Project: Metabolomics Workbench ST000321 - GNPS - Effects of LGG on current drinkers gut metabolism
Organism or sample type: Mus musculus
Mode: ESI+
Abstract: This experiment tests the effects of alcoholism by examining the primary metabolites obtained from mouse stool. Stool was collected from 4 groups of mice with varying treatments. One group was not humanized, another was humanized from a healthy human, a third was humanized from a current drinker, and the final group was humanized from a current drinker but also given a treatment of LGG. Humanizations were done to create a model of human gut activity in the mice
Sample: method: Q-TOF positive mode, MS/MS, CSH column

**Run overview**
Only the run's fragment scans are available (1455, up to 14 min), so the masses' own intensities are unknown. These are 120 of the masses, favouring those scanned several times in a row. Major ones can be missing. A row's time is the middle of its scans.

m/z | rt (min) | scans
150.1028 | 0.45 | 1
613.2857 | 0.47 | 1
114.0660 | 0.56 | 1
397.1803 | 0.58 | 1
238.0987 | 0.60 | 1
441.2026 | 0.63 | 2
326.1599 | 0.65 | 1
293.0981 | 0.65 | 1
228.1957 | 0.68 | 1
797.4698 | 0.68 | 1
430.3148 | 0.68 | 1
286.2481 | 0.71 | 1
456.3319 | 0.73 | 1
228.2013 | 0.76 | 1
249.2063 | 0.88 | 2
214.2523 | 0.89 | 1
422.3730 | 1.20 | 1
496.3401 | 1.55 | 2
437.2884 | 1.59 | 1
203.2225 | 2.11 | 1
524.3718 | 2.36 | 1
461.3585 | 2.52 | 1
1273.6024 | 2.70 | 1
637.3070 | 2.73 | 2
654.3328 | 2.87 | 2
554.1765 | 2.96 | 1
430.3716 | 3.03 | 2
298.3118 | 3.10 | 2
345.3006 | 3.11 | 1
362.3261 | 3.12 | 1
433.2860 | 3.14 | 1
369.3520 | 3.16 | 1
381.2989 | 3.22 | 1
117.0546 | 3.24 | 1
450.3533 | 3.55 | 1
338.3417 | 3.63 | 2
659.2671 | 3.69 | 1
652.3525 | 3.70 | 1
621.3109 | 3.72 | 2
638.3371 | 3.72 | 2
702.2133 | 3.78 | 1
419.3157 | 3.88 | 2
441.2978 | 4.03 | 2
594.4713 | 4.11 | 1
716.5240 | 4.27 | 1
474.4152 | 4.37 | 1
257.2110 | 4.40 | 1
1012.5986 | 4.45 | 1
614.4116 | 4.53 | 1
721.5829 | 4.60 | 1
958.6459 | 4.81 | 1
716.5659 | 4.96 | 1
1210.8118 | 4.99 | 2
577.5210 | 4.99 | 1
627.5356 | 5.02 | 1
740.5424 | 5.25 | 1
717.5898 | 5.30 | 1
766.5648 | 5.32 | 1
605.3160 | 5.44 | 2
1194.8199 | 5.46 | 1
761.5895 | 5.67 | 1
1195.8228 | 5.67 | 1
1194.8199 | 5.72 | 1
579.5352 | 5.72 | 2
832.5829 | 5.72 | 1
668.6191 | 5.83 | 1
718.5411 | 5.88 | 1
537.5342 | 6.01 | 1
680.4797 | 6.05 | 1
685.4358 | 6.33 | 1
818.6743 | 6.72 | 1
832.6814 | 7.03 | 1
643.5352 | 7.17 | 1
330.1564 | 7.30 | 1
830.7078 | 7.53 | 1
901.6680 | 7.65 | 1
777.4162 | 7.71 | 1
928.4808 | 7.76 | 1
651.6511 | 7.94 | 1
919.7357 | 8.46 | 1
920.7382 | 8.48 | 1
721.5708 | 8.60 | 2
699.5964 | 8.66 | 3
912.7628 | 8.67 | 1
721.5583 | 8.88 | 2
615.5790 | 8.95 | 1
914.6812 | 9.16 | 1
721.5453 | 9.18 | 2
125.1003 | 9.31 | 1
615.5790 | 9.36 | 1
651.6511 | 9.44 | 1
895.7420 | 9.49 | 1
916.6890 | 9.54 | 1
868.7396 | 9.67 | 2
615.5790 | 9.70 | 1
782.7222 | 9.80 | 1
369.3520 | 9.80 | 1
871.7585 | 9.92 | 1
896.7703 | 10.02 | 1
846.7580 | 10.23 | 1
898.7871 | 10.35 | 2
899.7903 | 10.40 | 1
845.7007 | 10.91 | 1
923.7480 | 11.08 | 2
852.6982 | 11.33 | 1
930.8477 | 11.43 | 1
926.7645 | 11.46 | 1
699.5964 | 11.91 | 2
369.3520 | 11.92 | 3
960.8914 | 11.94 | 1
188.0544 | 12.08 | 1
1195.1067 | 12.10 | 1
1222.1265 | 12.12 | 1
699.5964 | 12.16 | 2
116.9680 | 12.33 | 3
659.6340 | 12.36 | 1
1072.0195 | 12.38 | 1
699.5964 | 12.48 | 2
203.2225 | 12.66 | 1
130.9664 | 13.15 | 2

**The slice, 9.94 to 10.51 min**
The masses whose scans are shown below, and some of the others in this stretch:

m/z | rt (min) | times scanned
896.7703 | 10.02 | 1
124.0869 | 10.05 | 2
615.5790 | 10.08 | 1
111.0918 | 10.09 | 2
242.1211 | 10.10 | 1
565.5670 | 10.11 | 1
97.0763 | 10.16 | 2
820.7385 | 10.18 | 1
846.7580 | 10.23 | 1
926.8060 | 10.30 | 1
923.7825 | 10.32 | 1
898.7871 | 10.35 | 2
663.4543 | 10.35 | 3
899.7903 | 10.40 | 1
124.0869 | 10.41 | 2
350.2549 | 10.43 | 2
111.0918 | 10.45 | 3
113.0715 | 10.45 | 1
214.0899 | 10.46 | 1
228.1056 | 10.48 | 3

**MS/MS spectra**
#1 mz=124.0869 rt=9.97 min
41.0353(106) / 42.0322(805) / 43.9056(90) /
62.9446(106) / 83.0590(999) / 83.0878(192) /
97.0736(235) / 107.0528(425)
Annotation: Ion formula probably C6H10N3+. A better scan would help confirm this. Some main peaks are unassigned, so the spectrum may be mixed.

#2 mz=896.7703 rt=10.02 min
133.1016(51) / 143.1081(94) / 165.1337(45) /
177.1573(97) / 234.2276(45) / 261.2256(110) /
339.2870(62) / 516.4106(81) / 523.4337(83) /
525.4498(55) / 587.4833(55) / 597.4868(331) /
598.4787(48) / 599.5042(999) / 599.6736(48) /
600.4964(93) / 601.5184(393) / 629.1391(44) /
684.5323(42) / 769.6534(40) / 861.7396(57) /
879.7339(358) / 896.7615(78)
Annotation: Level 3: TG 54:6 | C57H98O6 | [M+NH4]+.
Peaks: 133.1016: C10H13+ | 339.2870: C21H39O3+ | 523.4337: C32H59O5+ | 525.4498: C32H61O5+ | 597.4868: C39H65O4+ | 600.4964: C38H66NO4+ | 896.7615: C57H102NO6+ (precursor)

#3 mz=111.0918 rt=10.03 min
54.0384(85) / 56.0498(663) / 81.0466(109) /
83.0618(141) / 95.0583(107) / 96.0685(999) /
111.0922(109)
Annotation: The ion is C6H11N2+. (p = 1.00).
Peaks: 56.0498: C3H6N+ loss of C3H5N | 111.0922: C6H11N2+ (precursor)

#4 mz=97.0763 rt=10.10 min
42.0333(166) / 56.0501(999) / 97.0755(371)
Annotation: The ion is C5H9N2+. A better scan would help confirm this. (p = 0.96).
Peaks: 42.0333: C2H4N+ loss of C3H5N | 56.0501: C3H6N+ loss of C2H3N | 97.0755: C5H9N2+ (precursor)

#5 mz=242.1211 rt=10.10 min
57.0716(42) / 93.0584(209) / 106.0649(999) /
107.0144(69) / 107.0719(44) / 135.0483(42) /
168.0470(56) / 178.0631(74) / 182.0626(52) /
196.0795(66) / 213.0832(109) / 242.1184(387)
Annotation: C12H20NO2S+; most likely C12H19NO2S as [M+H]+. No structure assigned. A better scan would help confirm this. (p = 0.90).
Peaks: 106.0649: C7H8N+ | 168.0470: C8H10NOS+ loss of C4H10O | 182.0626: C9H12NOS+ loss of C3H8O | 242.1184: C12H20NO2S+ (precursor)

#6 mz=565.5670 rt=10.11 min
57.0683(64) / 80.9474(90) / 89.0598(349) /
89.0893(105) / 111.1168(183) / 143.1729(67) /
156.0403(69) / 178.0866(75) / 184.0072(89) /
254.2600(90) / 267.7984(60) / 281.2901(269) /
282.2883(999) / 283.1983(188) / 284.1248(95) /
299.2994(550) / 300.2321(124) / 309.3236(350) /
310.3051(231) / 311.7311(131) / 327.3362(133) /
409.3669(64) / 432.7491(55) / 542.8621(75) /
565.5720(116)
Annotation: Ion formula probably C36H73N2O2+. This spectrum alone may not be enough to confirm it. Some main peaks are unassigned, so the spectrum may be mixed.

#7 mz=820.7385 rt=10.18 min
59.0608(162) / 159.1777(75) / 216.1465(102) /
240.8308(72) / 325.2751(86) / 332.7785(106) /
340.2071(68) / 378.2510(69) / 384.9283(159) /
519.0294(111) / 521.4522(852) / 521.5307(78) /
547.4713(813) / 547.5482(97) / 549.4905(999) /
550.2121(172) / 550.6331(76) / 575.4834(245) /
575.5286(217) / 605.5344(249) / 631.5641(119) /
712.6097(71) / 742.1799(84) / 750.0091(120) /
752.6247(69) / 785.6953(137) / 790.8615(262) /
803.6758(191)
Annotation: The ion is C51H98NO6+. A better scan would help confirm this.

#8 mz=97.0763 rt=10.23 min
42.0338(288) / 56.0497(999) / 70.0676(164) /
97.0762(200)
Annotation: The ion is C5H9N2+. (p = 1.00).
Peaks: 42.0338: C2H4N+ loss of C3H5N | 56.0497: C3H6N+ loss of C2H3N | 97.0762: C5H9N2+ (precursor)

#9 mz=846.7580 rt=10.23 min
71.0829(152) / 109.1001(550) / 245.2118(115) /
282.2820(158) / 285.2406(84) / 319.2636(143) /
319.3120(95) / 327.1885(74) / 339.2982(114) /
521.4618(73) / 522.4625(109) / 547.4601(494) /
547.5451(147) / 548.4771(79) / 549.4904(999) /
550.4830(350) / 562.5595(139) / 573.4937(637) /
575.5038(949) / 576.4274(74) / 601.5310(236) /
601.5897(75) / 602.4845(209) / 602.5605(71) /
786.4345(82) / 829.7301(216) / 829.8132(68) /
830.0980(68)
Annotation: Ion formula probably C53H100NO6+. A better scan would help confirm this.

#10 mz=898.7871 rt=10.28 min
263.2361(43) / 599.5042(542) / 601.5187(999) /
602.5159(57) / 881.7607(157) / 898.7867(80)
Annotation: Level 3: TG 54:5 | C57H100O6 | [M+NH4]+.
Peaks: 263.2361: C18H31O+ | 898.7867: C57H104NO6+ (precursor)

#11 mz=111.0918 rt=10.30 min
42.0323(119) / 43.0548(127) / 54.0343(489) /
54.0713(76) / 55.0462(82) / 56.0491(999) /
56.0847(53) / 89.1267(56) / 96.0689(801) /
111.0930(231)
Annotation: The ion is C6H11N2+. (p = 0.99).
Peaks: 43.0548: C3H7+ loss of C3H4N2 | 54.0343: C3H4N+ loss of C3H7N | 56.0491: C3H6N+ loss of C3H5N

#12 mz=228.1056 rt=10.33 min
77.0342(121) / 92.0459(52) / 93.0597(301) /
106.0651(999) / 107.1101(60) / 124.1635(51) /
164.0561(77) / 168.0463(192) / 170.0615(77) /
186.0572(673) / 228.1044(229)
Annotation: Ion formula probably C11H18NO2S+. This spectrum alone may not be enough to confirm it. (p = 0.79).
Peaks: 106.0651: C7H8N+ | 168.0463: C8H10NOS+ loss of C3H8O | 186.0572: C8H12NO2S+ loss of C3H6 | 228.1044: C11H18NO2S+ (precursor)

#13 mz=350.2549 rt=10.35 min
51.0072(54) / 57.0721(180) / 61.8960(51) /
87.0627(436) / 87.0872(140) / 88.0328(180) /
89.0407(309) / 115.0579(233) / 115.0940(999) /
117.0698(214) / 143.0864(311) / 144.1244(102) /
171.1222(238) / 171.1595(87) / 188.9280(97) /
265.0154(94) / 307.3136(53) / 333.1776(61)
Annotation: Fragments with one fitting formula: 171.1595 C8H19N4+, 117.0698 C9H9+.

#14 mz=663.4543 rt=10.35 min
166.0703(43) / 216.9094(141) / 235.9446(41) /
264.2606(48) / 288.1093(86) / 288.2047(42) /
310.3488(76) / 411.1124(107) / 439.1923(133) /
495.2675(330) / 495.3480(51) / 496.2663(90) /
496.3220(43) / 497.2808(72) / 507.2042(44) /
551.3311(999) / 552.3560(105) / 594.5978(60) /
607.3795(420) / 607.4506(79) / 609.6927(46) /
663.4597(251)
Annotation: The ion is C42H64O4P+.

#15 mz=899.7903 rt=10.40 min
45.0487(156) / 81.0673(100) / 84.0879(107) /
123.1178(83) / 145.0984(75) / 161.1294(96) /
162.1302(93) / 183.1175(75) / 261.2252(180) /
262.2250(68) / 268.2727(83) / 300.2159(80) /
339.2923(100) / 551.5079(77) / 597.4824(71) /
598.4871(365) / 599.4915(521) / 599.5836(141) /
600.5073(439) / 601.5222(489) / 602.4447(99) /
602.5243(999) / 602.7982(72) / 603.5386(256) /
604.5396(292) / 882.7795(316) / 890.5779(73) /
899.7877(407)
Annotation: The ion is C57H104NO6+. What was isolated is the M+1 isotope of that ion.

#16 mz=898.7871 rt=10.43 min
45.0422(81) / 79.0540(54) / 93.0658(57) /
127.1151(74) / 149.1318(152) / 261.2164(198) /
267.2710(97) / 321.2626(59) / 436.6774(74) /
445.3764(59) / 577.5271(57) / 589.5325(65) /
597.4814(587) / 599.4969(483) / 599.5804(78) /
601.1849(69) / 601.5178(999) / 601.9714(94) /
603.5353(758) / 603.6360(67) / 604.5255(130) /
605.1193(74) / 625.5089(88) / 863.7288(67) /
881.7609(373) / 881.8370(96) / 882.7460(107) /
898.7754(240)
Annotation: Ion formula probably C57H104NO6+.

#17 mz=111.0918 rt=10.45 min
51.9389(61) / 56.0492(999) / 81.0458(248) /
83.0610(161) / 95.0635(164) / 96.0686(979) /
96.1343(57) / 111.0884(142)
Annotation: The ion is C6H11N2+. (p = 1.00).
Peaks: 56.0492: C3H6N+ loss of C3H5N | 83.0610: C4H7N2+ loss of C2H4

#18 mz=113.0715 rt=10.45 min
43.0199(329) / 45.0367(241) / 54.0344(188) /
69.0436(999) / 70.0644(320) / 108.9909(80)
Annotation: Ion formula probably C5H9N2O+. A better scan would help confirm this. (p = 0.70).
Chance of each structure for C5H8N2O [M+H]+: OCCn1ccnc1: 14% | none of these: 86%
Peaks: 54.0344: C3H4N+ loss of C2H5NO | 69.0436: C3H5N2+ loss of C2H4O | 70.0644: C4H8N+ loss of HNCO

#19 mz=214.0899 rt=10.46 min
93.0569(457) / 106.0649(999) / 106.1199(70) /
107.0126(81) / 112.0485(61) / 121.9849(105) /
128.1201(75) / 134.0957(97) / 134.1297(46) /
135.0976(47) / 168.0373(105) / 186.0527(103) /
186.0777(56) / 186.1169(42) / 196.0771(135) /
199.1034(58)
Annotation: Ion formula probably C10H16NO2S+. This spectrum alone may not be enough to confirm it. (p = 0.81).
Chance of each structure for C10H15NO2S [M+H]+: N-phenyl-N-propylmethanesulfonamide, CCCN(c1ccccc1)S(C)(=O)=O: 12% | none of these: 88%
Peaks: 93.0569: C6H7N+• | 106.0649: C7H8N+ | 134.0957: C9H12N+ loss of CH4O2S

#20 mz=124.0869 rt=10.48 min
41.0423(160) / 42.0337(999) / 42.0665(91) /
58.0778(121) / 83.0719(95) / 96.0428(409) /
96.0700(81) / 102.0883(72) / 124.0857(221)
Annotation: [M+H]+ of C6H9N3; best candidate, uncertain: 3,3'-Iminobispropanenitrile, N#CCCNCCC#N. A better scan would help confirm this. (p = 0.59).
Chance of each structure for C6H9N3 [M+H]+: 3,3'-Iminobispropanenitrile, N#CCCNCCC#N: 59% | none of these: 41%
Peaks: 42.0337: C2H4N+ loss of C4H6N2 | 124.0857: C6H10N3+ (precursor)

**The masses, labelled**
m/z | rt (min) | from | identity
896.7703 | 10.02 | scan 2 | TG 54:6, C57H98O6 [M+NH4]+
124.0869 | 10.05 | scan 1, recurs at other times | tentatively C6H10N3+ (the spectrum may be mixed) (perhaps background, or a peak's tail)
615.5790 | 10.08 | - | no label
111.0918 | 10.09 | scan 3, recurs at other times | C6H11N2+ (perhaps background, or a peak's tail)
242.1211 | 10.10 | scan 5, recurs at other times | probably C12H19NO2S [M+H]+ (perhaps background, or a peak's tail)
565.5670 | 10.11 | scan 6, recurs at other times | tentatively C36H73N2O2+ (the spectrum may be mixed) (perhaps background, or a peak's tail)
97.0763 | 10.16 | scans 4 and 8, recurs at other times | probably C5H9N2+ (perhaps background, or a peak's tail)
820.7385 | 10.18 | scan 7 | probably C51H98NO6+
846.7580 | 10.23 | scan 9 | tentatively C53H100NO6+
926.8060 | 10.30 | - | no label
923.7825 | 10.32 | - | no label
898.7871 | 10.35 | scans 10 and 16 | TG 54:5, C57H100O6 [M+NH4]+
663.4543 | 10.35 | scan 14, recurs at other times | probably C42H64O4P+ (perhaps background, or a peak's tail)
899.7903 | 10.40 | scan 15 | perhaps an isotope peak of C57H104NO6+
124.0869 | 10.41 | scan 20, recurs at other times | tentatively 3,3'-Iminobispropanenitrile, C6H9N3 [M+H]+ (perhaps background, or a peak's tail)
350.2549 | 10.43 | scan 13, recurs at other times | no label (perhaps background, or a peak's tail)
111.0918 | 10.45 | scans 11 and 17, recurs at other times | C6H11N2+ (perhaps background, or a peak's tail)
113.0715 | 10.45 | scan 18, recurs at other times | tentatively C5H9N2O+ (perhaps background, or a peak's tail)
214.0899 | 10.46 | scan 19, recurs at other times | tentatively C10H16NO2S+ (perhaps background, or a peak's tail)
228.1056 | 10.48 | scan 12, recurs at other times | tentatively C11H18NO2S+ (perhaps background, or a peak's tail)